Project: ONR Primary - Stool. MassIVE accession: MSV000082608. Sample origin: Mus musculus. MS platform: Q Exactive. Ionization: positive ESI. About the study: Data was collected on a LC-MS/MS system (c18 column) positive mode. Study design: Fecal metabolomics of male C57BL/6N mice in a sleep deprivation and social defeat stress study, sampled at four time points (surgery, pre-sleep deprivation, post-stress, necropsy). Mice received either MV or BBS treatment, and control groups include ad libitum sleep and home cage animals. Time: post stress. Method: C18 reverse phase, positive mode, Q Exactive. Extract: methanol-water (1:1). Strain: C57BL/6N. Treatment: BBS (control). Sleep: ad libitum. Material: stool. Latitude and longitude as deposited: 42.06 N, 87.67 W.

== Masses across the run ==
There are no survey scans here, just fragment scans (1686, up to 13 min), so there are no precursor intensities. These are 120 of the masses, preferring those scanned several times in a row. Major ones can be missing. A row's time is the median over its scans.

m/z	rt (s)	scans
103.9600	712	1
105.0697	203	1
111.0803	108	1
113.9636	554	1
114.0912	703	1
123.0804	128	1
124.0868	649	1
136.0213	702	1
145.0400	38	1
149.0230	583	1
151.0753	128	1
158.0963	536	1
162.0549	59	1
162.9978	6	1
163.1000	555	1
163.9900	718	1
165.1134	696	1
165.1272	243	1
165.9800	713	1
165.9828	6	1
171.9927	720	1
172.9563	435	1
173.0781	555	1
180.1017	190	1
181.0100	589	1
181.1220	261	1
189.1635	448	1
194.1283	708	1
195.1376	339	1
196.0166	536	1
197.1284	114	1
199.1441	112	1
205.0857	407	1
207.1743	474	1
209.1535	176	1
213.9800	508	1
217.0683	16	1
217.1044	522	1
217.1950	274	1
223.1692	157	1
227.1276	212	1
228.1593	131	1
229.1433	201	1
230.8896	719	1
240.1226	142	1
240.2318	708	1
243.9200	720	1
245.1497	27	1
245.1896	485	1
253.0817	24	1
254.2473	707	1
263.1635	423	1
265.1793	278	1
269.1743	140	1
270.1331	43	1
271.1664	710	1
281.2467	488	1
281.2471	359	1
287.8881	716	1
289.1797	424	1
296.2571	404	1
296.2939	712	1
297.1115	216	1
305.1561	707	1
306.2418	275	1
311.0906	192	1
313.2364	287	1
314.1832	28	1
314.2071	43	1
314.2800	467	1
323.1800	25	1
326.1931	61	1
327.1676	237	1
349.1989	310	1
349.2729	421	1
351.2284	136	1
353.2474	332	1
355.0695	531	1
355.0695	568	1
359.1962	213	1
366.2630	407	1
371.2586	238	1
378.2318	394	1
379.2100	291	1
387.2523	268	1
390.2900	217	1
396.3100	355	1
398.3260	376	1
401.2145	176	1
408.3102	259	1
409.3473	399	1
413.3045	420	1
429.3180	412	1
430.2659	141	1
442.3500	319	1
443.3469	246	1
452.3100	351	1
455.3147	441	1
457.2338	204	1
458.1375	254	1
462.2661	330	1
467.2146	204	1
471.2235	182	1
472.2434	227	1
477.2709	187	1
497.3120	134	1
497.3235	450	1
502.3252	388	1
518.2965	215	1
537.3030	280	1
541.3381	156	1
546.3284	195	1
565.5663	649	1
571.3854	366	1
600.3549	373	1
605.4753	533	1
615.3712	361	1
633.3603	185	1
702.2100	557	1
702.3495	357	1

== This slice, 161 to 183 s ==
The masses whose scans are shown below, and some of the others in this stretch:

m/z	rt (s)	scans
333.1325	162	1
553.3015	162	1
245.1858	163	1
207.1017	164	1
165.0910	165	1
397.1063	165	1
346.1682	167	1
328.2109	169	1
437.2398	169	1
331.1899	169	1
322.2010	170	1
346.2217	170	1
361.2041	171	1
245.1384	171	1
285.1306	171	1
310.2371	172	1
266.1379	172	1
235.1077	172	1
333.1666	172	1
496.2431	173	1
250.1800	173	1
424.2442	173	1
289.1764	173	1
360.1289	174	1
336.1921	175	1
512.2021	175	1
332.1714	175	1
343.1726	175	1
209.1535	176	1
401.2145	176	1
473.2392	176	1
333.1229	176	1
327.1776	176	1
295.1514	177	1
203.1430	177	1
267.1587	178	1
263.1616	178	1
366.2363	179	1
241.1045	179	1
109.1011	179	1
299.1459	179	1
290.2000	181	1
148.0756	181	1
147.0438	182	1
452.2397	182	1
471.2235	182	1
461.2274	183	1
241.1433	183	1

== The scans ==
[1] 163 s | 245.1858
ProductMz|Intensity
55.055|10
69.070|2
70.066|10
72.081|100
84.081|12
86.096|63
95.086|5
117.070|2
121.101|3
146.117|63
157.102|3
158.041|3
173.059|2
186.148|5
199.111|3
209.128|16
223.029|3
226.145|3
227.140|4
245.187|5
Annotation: Level 3: related to the [M+H]+ ion of Valylproline, CC(C)C(N)C(=O)N1CCCC1C(=O)O, with +C2H6 (+30.0470 Da). Likely C12H24N2O3, observed as [M+H]+. Treat the relationship as a lead only.
Annotated peaks:
- 245.187 C12H25N2O3+ precursor
- 146.117 C7H16NO2+ (C5H9NO lost)
- 117.070 C9H9+
- 86.096 C5H12N+
- 84.081 C5H10N+
- 72.081 C4H10N+
- 70.066 C4H8N+
- 55.055 C4H7+

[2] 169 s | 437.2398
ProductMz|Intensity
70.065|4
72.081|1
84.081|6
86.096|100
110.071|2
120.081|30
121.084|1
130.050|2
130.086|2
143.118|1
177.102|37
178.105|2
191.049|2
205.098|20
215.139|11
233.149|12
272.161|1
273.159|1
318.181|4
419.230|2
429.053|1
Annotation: C21H33N4O6+; most likely C21H32N4O6 as [M+H]+. No structure assigned. Confidence 0.95.
Annotated peaks:
- 233.149 C10H21N2O4+
- 215.139 C10H19N2O3+
- 205.098 C11H13N2O2+
- 177.102 C10H13N2O+
- 120.081 C8H10N+
- 86.096 C5H12N+
- 84.081 C5H10N+
- 70.065 C4H8N+

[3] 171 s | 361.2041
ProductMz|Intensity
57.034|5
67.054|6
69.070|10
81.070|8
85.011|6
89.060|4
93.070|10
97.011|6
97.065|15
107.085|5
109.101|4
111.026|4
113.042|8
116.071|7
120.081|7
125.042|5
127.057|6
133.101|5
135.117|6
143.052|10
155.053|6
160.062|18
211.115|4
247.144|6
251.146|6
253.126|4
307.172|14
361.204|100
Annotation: Mass differences fit 3 H2O to 307.172. Small ions: 135.117 C10H15+, 133.101 C10H13+, 120.081 C8H10N+, 116.071 C5H10NO2+, 109.101 C8H13+, 107.085 C8H11+, 97.065 C6H9O+, 93.070 C7H9+, 89.060 C4H9O2+, 81.070 C6H9+, 69.070 C5H9+, 67.054 C5H7+, 57.034 C3H5O+. Possible markers: 120.081 (phenylalanine immonium), 89.060 (polyethylene glycol unit). No formula scored well. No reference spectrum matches.

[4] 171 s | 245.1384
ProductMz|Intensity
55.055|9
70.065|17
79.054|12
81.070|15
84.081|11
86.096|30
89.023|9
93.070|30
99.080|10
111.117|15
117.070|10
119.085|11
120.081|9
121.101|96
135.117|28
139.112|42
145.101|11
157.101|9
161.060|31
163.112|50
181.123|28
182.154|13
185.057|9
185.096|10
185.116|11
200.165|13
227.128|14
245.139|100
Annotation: Mass differences fit H2O to 227.128, CH2O2 + H2O to 181.123, C6H10O4 to 99.080. Small ions: 139.112 C9H15O+, 135.117 C10H15+, 121.101 C9H13+, 120.081 C8H10N+, 111.117 C8H15+, 93.070 C7H9+, 89.023 C3H5O3+, 86.096 C5H12N+, 84.081 C5H10N+, 81.070 C6H9+, 79.054 C6H7+, 70.065 C4H8N+, 55.055 C4H7+. Possible markers: 86.096 (leucine or isoleucine immonium), 70.065 (proline immonium). No formula scored well. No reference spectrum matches.

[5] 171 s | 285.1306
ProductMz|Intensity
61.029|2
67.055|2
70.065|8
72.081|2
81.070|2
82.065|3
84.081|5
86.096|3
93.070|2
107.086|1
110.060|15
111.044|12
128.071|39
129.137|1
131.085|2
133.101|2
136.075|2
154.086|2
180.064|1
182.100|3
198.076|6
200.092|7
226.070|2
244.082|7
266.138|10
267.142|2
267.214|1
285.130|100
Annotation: Small ions: 128.071 C6H10NO2+, 110.060 C6H8NO+, 86.096 C5H12N+, 84.081 C5H10N+, 82.065 C5H8N+, 81.070 C6H9+, 72.081 C4H10N+, 70.065 C4H8N+, 67.055 C5H7+. Possible markers: 70.065 (proline immonium). No formula scored well. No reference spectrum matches.

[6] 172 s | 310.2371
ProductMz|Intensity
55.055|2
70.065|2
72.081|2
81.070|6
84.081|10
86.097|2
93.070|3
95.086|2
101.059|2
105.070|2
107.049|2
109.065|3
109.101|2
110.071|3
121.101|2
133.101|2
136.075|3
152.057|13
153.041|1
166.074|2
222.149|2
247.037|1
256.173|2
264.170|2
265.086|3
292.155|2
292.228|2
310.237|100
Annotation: Composition C18H32NO3+; not identified further. This scan alone may not settle the call. Confidence 0.96.
Annotated peaks:
- 310.237 C18H32NO3+ precursor
- 292.228 C18H30NO2+ (H2O lost)
- 222.149 C13H20NO2+ (C5H12O lost)
- 136.075 C8H10NO+
- 133.101 C10H13+
- 121.101 C9H13+
- 109.101 C8H13+
- 109.065 C7H9O+
- 107.049 C7H7O+
- 105.070 C8H9+
- 101.059 C5H9O2+
- 95.086 C7H11+
- 93.070 C7H9+
- 86.097 C5H12N+
- 84.081 C5H10N+
- 81.070 C6H9+
- 72.081 C4H10N+
- 70.065 C4H8N+
- 55.055 C4H7+

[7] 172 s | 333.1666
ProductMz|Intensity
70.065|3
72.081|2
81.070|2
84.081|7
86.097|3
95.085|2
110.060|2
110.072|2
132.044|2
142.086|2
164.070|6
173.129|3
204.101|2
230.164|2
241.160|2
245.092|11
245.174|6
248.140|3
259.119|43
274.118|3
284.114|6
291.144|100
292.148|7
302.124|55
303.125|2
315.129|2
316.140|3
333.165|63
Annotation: Tentative composition C15H21N6O3+. This scan alone may not settle the call. Confidence 0.69.
Annotated peaks:
- 333.165 C15H21N6O3+ precursor
- 302.124 C14H16N5O3+ (CH5N lost)
- 291.144 C14H19N4O3+ (CH2N2 lost)
- 284.114 C14H14N5O2+
- 259.119 C13H15N4O2+ (C2H6N2O lost)
- 245.092 C13H13N2O3+ (C2H8N4 lost)
- 164.070 C9H10NO2+
- 84.081 C5H10N+

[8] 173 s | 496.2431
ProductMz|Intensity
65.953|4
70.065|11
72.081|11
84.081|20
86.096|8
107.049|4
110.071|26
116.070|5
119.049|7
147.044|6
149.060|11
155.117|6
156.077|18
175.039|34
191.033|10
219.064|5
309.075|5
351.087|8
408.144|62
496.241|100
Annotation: Small ions: 156.077 C6H10N3O2+, 116.070 C5H10NO2+, 110.071 C5H8N3+, 107.049 C7H7O+, 86.096 C5H12N+, 84.081 C5H10N+, 72.081 C4H10N+, 70.065 C4H8N+. Possible markers: 110.071 (histidine immonium), 84.081 (lysine or pipecolate immonium), 70.065 (proline immonium). Formula candidates: C27H34N3O6+ 0.47. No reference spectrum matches.

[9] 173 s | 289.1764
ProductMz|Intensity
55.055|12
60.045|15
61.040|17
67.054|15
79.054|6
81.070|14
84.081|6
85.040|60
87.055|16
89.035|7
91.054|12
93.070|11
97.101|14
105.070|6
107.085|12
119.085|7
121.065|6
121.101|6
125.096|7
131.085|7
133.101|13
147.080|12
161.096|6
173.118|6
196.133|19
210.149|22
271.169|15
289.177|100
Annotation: Formula candidates: C13H25N2O5+ 0.65. Top candidate: [M+H]+ of C13H24N2O5. If C13H25N2O5+: fragments: 210.149 C12H20NO2+, 196.133 C11H18NO2+, 173.118 C9H17O3+, 161.096 C11H13O+, 147.080 C10H11O+, 133.101 C10H13+, 131.085 C10H11+, 125.096 C8H13O+, 121.101 C9H13+, 121.065 C8H9O+, 119.085 C9H11+, 107.085 C8H11+, 105.070 C8H9+, 97.101 C7H13+, 93.070 C7H9+, 91.054 C7H7+, 89.035 C2H5N2O2+, 87.055 C3H7N2O+, 85.040 C3H5N2O+, 84.081 C5H10N+, 81.070 C6H9+, 79.054 C6H7+, 67.054 C5H7+, 60.045 C2H6NO+, 55.055 C4H7+. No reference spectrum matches.

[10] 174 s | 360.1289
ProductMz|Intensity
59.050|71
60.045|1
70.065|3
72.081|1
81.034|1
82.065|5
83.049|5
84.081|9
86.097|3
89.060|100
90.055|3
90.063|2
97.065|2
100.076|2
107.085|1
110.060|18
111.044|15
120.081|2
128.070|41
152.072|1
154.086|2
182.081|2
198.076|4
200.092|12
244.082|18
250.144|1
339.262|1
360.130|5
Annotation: Tentative composition C15H22NO9+. Another ion of the same compound would help confirm this. Confidence 0.78.
Annotated peaks:
- 360.130 C15H22NO9+ precursor
- 244.082 C10H14NO6+
- 200.092 C9H14NO4+
- 198.076 C9H12NO4+
- 128.070 C6H10NO2+
- 111.044 C6H7O2+
- 110.060 C6H8NO+
- 89.060 C4H9O2+
- 84.081 C5H10N+
- 83.049 C5H7O+
- 82.065 C5H8N+
- 59.050 C3H7O+

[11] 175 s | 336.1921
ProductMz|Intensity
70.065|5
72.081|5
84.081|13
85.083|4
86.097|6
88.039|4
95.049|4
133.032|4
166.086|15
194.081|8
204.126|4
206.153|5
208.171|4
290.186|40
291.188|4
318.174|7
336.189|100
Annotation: Small ions: 95.049 C6H7O+, 88.039 C3H6NO2+, 86.097 C5H12N+, 84.081 C5H10N+, 72.081 C4H10N+, 70.065 C4H8N+. Possible markers: 86.097 (leucine or isoleucine immonium), 84.081 (lysine or pipecolate immonium). Formula candidates: C17H26N3O4+ 0.49. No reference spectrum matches.

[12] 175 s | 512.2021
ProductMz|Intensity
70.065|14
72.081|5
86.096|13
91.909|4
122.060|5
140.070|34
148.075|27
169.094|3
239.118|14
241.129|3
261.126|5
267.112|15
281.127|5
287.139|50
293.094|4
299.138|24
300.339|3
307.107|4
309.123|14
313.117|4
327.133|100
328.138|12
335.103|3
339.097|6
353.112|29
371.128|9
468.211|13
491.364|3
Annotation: Tentative composition C26H30N3O8+. Confidence 0.75.
Annotated peaks:
- 468.211 C25H30N3O6+ (CO2 lost)
- 371.128 C24H19O4+
- 353.112 C19H17N2O5+
- 339.097 C18H15N2O5+
- 327.133 C18H19N2O4+
- 313.117 C17H17N2O4+
- 309.123 C18H17N2O3+
- 299.138 C17H19N2O3+
- 287.139 C16H19N2O3+
- 281.127 C17H17N2O2+
- 267.112 C16H15N2O2+
- 239.118 C15H15N2O+
- 148.075 C9H10NO+
- 140.070 C7H10NO2+
- 122.060 C7H8NO+
- 86.096 C5H12N+
- 72.081 C4H10N+
- 70.065 C4H8N+

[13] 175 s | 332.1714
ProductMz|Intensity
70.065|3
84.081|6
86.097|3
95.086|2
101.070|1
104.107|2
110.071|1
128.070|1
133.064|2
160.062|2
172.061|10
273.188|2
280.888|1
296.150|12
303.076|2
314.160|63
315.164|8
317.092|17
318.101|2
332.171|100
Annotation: Mass differences fit H2O to 314.160, 2 H2O to 296.150. Small ions: 84.081 C5H10N+. Formula candidates: C15H26NO7+ 0.34. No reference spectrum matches.

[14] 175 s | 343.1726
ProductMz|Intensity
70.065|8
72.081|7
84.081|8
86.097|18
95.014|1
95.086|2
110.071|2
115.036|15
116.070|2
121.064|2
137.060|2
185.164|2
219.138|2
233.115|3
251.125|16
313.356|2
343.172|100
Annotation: Small ions: 137.060 C8H9O2+, 116.070 C5H10NO2+, 95.086 C7H11+, 86.097 C5H12N+, 84.081 C5H10N+, 72.081 C4H10N+, 70.065 C4H8N+. Possible markers: 86.097 (leucine or isoleucine immonium), 84.081 (lysine or pipecolate immonium), 70.065 (proline immonium). No formula scored well. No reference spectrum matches.

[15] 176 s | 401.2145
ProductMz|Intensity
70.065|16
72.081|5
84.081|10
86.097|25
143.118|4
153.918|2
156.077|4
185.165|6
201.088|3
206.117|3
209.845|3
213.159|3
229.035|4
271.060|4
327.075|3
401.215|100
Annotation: Small ions: 143.118 C7H15N2O+, 86.097 C5H12N+, 84.081 C5H10N+, 72.081 C4H10N+, 70.065 C4H8N+. Possible markers: 86.097 (leucine or isoleucine immonium), 84.081 (lysine or pipecolate immonium), 70.065 (proline immonium). No formula scored well. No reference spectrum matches.

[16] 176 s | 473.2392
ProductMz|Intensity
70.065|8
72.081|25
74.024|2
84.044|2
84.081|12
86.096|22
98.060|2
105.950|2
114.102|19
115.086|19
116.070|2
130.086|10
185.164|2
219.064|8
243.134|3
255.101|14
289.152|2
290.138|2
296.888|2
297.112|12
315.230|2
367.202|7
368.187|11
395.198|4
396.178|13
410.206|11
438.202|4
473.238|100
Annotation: C24H33N4O6+; most likely C24H32N4O6 as [M+H]+. No structure assigned. This scan alone may not settle the call. Confidence 0.79.
Annotated peaks:
- 473.238 C24H33N4O6+ precursor
- 438.202 C24H28N3O5+ (H2O + NH3 lost)
- 410.206 C23H28N3O4+ (CH5NO2 lost)
- 395.198 C23H27N2O4+ (CH6N2O2 lost)
- 368.187 C22H26NO4+
- 367.202 C22H27N2O3+
- 297.112 C18H17O4+
- 290.138 C16H20NO4+
- 255.101 C16H15O3+
- 243.134 C11H19N2O4+
- 219.064 C12H11O4+
- 185.164 C10H21N2O+
- 130.086 C6H12NO2+
- 116.070 C5H10NO2+
- 115.086 C5H11N2O+
- 114.102 C5H12N3+
- 98.060 C5H8NO+
- 86.096 C5H12N+
- 84.081 C5H10N+
- 84.044 C4H6NO+
- 74.024 C2H4NO2+
- 72.081 C4H10N+
- 70.065 C4H8N+

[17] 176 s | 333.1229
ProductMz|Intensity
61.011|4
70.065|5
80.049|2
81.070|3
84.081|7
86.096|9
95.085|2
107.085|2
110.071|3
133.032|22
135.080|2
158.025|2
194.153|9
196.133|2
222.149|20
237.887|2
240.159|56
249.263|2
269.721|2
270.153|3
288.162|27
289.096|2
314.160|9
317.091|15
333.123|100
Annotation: Tentative composition C20H17N2O3+. This scan alone may not settle the call. Some main peaks are unassigned, so the spectrum may be mixed.

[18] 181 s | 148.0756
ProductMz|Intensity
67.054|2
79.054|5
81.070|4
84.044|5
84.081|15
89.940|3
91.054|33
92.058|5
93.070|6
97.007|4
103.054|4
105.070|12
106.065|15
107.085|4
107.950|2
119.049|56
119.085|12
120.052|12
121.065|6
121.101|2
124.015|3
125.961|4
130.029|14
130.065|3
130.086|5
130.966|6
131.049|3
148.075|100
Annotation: Composition C9H10NO+; not identified further. Confidence 1.00.
Annotated peaks:
- 148.075 C9H10NO+ precursor
- 131.049 C9H7O+ (NH3 lost)
- 130.065 C9H8N+ (H2O lost)
- 121.065 C8H9O+ (HCN lost)
- 119.049 C8H7O+ (CH3N lost)
- 106.065 C7H8N+ (C2H2O lost)
- 105.070 C8H9+ (HNCO lost)
- 103.054 C8H7+ (CH3NO lost)
- 93.070 C7H9+ (C2HNO lost)
- 91.054 C7H7+ (C2H3NO lost)
- 84.044 C4H6NO+ (C5H4 lost)
- 81.070 C6H9+ (C3HNO lost)
- 79.054 C6H7+ (C3H3NO lost)
Candidates for C9H9NO [M+H]+, with the chance of each:
- 0.07 Indole-3-carbinol, OCc1c[nH]c2ccccc12
- 0.07 O=C1CCc2ccccc2N1
- 0.86 something else

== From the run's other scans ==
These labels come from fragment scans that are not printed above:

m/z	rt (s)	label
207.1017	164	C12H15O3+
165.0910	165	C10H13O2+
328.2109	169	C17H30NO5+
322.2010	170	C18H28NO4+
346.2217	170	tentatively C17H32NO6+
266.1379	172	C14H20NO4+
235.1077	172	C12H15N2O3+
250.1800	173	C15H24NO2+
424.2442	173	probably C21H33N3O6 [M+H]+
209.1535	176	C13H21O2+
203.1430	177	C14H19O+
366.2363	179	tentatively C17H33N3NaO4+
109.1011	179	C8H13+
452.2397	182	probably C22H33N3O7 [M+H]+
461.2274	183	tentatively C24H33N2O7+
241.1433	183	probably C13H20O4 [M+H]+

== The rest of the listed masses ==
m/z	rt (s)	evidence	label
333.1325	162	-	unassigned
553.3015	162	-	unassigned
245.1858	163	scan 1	probably C12H24N2O3 [M+H]+
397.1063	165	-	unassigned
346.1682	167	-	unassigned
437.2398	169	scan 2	probably C21H32N4O6 [M+H]+
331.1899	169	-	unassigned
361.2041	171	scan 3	unassigned
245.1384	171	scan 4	unassigned
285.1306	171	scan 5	unassigned
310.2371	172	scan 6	probably C18H32NO3+
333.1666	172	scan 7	tentatively C15H21N6O3+
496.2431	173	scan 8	unassigned
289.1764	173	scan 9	unassigned
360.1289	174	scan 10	tentatively C15H22NO9+
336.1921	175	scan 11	unassigned
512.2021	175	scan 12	tentatively C26H30N3O8+
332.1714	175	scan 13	unassigned
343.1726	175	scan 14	unassigned
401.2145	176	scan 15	unassigned
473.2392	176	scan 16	probably C24H32N4O6 [M+H]+
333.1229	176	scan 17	tentatively C20H17N2O3+ (the spectrum may be mixed)
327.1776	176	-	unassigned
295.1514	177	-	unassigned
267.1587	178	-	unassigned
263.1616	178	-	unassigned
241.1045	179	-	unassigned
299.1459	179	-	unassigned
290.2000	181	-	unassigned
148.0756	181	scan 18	C9H10NO+
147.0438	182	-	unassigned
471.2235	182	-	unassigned